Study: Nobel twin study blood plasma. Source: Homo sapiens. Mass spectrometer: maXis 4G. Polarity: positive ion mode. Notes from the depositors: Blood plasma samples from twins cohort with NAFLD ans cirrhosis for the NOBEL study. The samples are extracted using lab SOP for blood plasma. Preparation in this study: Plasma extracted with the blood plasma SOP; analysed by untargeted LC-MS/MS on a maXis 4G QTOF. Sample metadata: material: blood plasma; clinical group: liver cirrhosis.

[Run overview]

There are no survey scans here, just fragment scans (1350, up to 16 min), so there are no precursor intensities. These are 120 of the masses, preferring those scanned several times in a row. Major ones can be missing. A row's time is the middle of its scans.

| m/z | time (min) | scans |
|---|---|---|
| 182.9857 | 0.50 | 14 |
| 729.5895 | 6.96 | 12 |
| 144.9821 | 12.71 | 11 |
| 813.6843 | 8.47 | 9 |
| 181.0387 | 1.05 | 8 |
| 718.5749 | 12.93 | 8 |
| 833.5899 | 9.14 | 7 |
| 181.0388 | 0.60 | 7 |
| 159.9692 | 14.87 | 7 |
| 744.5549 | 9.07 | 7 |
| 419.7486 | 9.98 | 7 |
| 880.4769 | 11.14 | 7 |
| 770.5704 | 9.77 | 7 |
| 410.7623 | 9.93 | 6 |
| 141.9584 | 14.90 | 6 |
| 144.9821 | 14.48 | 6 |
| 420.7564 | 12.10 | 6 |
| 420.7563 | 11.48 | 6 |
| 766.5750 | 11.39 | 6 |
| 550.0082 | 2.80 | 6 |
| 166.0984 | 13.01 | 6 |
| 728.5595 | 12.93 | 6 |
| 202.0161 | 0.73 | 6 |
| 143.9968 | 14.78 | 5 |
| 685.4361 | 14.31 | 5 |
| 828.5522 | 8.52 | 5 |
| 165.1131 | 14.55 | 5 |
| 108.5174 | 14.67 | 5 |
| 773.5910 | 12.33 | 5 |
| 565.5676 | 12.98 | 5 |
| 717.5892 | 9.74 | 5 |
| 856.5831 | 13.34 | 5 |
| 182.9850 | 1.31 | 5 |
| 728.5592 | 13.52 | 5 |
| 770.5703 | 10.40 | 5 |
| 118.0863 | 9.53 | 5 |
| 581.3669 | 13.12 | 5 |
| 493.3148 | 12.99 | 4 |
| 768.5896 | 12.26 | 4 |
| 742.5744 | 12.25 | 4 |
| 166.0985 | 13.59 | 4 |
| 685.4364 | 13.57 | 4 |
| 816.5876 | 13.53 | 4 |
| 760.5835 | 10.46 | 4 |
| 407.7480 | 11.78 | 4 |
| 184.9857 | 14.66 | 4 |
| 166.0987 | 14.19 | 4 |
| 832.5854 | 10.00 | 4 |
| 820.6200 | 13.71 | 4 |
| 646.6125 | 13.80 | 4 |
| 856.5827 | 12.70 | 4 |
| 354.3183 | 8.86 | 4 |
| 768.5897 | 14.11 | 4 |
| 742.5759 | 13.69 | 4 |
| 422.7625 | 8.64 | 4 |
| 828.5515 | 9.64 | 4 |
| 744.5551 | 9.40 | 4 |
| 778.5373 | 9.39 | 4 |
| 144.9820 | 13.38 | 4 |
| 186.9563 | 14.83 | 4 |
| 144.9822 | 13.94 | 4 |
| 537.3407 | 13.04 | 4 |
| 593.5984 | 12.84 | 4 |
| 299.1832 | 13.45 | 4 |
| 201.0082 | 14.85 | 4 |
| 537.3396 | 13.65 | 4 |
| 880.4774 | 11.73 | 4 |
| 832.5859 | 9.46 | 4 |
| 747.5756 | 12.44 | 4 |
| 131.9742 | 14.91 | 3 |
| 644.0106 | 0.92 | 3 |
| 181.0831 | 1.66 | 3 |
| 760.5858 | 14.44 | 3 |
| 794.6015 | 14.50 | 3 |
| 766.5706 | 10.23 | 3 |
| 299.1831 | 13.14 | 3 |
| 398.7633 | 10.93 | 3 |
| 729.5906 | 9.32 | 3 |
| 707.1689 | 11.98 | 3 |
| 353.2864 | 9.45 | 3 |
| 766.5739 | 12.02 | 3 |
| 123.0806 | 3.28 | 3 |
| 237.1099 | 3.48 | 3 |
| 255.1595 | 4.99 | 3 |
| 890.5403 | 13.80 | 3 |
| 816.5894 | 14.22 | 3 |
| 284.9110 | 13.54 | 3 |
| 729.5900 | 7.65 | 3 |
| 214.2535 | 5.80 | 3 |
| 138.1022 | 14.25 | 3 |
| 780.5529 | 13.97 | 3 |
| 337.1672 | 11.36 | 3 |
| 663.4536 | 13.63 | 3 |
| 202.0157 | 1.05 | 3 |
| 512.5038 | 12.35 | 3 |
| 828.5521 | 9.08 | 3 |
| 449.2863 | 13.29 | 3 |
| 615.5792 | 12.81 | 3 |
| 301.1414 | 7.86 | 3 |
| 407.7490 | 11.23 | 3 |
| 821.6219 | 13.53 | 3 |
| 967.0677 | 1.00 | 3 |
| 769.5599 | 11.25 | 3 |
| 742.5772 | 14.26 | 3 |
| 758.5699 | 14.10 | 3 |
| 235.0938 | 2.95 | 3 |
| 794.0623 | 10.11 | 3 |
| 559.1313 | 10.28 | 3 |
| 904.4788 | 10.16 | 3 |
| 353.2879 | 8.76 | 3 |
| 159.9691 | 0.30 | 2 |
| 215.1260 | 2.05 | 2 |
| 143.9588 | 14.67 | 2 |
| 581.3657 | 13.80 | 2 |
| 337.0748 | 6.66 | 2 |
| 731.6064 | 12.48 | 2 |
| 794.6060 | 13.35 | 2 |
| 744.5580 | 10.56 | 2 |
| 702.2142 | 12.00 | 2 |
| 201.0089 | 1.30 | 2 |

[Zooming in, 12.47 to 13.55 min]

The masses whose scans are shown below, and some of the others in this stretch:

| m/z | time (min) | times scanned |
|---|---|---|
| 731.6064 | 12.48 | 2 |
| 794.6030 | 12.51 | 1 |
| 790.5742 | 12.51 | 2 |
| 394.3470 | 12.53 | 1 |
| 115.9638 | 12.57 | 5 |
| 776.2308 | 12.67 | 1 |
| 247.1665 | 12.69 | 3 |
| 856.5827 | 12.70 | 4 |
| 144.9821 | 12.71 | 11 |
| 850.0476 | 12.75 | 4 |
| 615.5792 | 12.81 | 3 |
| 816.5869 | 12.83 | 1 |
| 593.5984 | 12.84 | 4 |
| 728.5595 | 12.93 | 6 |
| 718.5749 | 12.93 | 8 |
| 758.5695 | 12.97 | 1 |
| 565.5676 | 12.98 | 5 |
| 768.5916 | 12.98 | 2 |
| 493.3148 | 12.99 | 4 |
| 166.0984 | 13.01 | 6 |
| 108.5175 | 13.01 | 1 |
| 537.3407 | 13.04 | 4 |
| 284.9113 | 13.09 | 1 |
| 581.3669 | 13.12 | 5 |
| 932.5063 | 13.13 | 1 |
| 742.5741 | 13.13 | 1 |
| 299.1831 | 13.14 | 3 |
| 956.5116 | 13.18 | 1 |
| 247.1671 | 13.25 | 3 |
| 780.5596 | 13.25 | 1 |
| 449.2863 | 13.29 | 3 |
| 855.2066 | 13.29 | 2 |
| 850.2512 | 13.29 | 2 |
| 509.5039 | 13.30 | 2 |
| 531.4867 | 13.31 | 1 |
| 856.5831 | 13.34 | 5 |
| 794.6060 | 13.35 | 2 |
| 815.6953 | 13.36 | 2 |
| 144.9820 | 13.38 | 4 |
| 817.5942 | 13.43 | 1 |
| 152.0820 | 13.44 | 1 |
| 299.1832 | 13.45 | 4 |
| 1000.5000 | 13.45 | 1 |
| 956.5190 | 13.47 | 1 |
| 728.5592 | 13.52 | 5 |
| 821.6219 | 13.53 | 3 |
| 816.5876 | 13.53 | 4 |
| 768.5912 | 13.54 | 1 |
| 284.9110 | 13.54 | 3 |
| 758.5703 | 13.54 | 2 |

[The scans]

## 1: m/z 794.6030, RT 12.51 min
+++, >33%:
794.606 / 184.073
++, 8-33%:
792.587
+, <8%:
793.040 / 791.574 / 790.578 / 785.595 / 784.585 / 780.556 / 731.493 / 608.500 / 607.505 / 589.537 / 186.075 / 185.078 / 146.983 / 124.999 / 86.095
Tentative composition C46H85NO7P+. (p = 0.63). Class: Glycerophospholipids.
Peak formulas, by exact mass:
794.606: precursor
124.999: C2H6O4P+

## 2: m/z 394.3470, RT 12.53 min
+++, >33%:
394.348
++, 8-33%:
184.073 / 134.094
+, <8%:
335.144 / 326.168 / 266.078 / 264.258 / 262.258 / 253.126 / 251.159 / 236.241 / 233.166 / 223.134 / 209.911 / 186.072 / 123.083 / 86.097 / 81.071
No confident match or formula.

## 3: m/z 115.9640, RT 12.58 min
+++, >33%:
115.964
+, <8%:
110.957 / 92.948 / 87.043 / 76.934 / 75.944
Reads as inorganic or metal-containing ion. (p = 0.65)

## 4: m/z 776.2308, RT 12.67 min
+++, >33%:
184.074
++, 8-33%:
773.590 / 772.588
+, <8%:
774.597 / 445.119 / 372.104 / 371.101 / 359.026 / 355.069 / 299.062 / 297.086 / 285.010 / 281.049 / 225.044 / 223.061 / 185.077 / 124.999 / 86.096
Reads as siloxane background ion. This scan alone may not settle the call. (p = 0.93)

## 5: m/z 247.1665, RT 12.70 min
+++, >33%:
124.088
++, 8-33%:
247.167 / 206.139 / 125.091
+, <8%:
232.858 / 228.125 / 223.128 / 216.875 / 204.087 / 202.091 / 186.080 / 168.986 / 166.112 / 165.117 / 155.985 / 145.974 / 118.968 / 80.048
Ion formula C12H19N6+; adduct and structure open. This scan alone may not settle the call. (p = 0.97).
Peak formulas, by exact mass:
247.167: precursor
206.139: C10H16N5+ (loss of C2H3N)
124.088: C6H10N3+

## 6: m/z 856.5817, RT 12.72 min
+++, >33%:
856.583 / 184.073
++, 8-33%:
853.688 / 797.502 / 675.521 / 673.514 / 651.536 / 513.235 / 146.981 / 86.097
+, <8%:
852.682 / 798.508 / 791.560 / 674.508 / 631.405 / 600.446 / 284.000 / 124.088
Tentative composition C48H84NNaO8P+. (p = 0.74). Class: Glycerophospholipids.
Peak formulas, by exact mass:
856.583: precursor
798.508: C44H74NNaO8P+ (loss of C4H10)
513.235: C27H39NaO6P+
86.097: C5H12N+

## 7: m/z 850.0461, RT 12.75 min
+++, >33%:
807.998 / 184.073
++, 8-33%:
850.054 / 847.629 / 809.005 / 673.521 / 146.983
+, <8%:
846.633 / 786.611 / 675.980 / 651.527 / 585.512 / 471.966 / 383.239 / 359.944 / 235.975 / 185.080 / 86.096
Mass differences fit C3H6 to 807.998.

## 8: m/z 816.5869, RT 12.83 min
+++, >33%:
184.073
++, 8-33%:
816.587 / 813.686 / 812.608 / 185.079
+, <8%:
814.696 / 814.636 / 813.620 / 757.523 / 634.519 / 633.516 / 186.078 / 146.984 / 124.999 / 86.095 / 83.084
Tentative composition C48H83NO7P+. This ion alone may not settle the call. (p = 0.69).
Peak formulas, by exact mass:
816.587: precursor
124.999: C2H6O4P+

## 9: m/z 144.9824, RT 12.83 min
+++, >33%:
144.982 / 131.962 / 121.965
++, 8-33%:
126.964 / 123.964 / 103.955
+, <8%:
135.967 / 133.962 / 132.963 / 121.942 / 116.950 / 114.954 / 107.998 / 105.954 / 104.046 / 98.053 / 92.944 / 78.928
Reads as inorganic or metal-containing ion. (p = 0.80)

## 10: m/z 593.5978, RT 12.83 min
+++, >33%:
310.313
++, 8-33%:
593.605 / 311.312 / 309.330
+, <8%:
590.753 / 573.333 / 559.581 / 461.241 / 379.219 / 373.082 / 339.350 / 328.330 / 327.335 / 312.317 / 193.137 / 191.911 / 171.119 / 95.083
Ion formula C38H77N2O2+; adduct and structure open. This scan alone may not settle the call.

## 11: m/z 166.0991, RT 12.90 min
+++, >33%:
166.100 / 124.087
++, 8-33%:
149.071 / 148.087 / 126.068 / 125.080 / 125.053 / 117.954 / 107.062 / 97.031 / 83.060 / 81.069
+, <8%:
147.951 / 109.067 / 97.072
Mass differences fit H2O to 148.087, C2H2O to 124.087.

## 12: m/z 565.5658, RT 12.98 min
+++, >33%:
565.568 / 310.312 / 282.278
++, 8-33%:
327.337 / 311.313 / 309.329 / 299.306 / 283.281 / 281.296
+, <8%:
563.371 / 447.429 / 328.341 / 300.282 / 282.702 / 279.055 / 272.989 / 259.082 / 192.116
Likely N-[2-(hexadecanoylamino)ethyl]octadecanamide, CCCCCCCCCCCCCCCCCC(=O)NCCNC(=O)CCCCCCCCCCCCCCC or a close isomer (C36H72N2O2, [M+H]+). (p = 0.73). Class: Fatty Acyls.
Peak formulas, by exact mass:
565.568: precursor
327.337: C20H43N2O+
310.312: C20H40NO+
299.306: C18H39N2O+
282.278: C18H36NO+
281.296: C18H37N2+

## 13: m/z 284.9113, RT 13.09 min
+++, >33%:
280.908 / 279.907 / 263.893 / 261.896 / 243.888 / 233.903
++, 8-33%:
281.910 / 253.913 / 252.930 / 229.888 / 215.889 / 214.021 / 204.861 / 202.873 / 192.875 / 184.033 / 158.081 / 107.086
Reads as inorganic or metal-containing ion. (p = 0.65)

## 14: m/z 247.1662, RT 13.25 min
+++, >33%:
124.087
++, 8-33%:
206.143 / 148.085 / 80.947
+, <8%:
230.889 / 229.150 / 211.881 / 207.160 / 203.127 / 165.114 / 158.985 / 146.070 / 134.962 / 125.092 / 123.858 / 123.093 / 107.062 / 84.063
Tentative composition C12H19N6+. This scan alone may not settle the call. (p = 0.90).
Peak formulas, by exact mass:
165.114: C8H13N4+ (loss of C4H6N2)
124.087: C6H10N3+

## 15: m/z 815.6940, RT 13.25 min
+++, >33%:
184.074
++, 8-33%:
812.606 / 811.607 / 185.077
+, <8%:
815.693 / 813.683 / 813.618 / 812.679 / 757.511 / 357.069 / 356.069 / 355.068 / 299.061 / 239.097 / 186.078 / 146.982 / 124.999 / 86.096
Probably SM 42:2;O2, C47H93N2O6P, as [M+H]+. What was isolated is the M+2 isotope of that ion. (p = 0.80)

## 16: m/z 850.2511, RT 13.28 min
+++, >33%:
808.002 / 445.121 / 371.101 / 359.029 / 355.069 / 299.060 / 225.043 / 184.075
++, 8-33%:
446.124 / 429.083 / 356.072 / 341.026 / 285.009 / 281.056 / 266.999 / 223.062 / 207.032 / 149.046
Reads as siloxane background ion. (p = 0.95)

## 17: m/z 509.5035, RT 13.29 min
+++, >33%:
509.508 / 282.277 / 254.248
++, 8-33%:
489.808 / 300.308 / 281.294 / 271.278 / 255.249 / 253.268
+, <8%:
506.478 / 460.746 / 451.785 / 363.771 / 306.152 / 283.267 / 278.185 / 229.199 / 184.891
Ion formula C32H65N2O2+; adduct and structure open. This scan alone may not settle the call.

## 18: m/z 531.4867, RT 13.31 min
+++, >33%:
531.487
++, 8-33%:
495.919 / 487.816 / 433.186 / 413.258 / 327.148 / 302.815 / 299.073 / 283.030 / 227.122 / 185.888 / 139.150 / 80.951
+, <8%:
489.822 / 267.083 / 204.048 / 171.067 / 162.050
Ion formula C32H64N2NaO2+; adduct and structure open. This ion alone may not settle the call.

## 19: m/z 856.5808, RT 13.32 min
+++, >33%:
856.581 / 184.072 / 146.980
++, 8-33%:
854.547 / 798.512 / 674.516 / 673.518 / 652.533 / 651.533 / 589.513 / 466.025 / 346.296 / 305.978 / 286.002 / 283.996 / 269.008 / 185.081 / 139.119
Tentative composition C50H83NO8P+. This scan alone may not settle the call.

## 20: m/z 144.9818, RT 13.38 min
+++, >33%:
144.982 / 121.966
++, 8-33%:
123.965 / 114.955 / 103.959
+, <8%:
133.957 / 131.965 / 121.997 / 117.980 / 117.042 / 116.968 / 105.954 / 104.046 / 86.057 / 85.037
Reads as inorganic or metal-containing ion. (p = 0.80)

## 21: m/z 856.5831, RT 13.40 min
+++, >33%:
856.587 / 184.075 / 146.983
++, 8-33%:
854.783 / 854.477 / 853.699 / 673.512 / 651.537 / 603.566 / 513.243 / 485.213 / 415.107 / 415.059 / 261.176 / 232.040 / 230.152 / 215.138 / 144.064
Tentative composition C50H83NO8P+. (p = 0.60).
Peak formulas, by exact mass:
856.587: precursor
415.107: C25H20O4P+

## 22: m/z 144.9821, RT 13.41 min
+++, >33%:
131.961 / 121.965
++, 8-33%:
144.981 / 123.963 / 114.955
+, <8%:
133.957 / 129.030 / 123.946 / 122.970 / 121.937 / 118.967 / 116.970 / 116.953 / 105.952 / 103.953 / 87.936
Reads as inorganic or metal-containing ion. (p = 0.80)

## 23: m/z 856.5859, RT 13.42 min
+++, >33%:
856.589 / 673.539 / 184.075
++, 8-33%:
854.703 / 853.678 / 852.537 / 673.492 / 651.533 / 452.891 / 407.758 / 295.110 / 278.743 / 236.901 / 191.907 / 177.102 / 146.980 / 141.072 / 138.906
Tentative composition C50H83NO8P+.

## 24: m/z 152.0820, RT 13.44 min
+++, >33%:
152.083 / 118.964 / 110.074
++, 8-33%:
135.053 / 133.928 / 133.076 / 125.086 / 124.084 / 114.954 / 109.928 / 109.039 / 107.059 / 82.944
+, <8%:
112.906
Tentative composition C7H10N3O+. The call may need more than this one scan.

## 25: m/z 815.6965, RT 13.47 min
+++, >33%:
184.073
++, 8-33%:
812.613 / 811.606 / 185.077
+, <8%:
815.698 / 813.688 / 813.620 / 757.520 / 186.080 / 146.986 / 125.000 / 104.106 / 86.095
Tentatively the lipid SM 42:2;O2 (C47H93N2O6P, [M+H]+). What was isolated is the M+2 isotope of that ion. (p = 0.70)

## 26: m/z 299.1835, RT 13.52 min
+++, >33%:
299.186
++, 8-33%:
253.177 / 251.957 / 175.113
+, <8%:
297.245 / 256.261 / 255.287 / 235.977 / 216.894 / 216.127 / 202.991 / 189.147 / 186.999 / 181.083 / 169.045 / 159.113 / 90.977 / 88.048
Mass differences fit CH2O2 to 253.177.

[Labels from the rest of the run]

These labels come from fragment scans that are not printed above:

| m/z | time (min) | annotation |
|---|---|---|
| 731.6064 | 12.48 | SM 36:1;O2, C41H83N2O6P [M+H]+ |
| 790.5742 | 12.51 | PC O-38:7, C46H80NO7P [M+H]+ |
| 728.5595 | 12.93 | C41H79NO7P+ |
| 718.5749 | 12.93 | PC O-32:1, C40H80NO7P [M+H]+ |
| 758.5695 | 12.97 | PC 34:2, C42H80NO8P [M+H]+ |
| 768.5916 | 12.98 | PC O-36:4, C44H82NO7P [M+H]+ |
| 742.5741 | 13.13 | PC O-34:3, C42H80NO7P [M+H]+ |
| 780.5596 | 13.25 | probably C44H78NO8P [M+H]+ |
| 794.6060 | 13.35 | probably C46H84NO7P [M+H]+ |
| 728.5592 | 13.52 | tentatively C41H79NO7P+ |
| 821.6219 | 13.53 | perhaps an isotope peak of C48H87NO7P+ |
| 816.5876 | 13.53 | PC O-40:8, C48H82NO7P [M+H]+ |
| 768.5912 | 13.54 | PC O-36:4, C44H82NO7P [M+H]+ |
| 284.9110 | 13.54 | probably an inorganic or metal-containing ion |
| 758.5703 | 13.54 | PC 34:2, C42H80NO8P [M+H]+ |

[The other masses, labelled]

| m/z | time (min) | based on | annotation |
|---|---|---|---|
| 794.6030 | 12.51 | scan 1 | tentatively C46H85NO7P+ |
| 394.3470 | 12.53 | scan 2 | unknown |
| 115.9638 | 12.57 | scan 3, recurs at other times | probably an inorganic or metal-containing ion (perhaps background, or a peak's tail) |
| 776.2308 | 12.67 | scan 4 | probably a siloxane background ion |
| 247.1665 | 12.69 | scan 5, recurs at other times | probably C12H19N6+ (perhaps background, or a peak's tail) |
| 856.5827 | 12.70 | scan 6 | tentatively C48H84NNaO8P+ |
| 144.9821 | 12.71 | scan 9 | probably an inorganic or metal-containing ion |
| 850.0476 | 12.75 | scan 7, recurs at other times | unknown (perhaps background, or a peak's tail) |
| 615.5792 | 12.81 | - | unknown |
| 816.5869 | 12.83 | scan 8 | tentatively C48H83NO7P+ |
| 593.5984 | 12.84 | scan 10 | probably C38H77N2O2+ |
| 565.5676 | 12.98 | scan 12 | likely N-[2-(hexadecanoylamino)ethyl]octadecanamide or an isomer, C36H72N2O2 [M+H]+, usually a lab contaminant |
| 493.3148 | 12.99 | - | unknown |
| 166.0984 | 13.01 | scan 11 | unknown |
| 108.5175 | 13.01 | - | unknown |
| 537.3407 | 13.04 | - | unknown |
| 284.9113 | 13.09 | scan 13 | probably an inorganic or metal-containing ion |
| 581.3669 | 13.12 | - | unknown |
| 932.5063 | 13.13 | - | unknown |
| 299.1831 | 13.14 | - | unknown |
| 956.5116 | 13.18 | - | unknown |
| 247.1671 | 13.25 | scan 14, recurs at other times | tentatively C12H19N6+ (perhaps background, or a peak's tail) |
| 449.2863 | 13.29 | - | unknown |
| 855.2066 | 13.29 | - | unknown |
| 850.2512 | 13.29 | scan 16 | probably a siloxane background ion |
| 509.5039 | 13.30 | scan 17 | probably C32H65N2O2+ |
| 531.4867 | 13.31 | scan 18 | probably C32H64N2NaO2+ |
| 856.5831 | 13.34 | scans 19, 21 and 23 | tentatively C50H83NO8P+ |
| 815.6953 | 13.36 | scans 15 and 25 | perhaps an isotope peak of C47H94N2O6P+ |
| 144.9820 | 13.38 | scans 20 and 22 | probably an inorganic or metal-containing ion |
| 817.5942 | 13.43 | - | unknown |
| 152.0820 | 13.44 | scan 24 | tentatively C7H10N3O+ |
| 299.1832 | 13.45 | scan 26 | unknown |
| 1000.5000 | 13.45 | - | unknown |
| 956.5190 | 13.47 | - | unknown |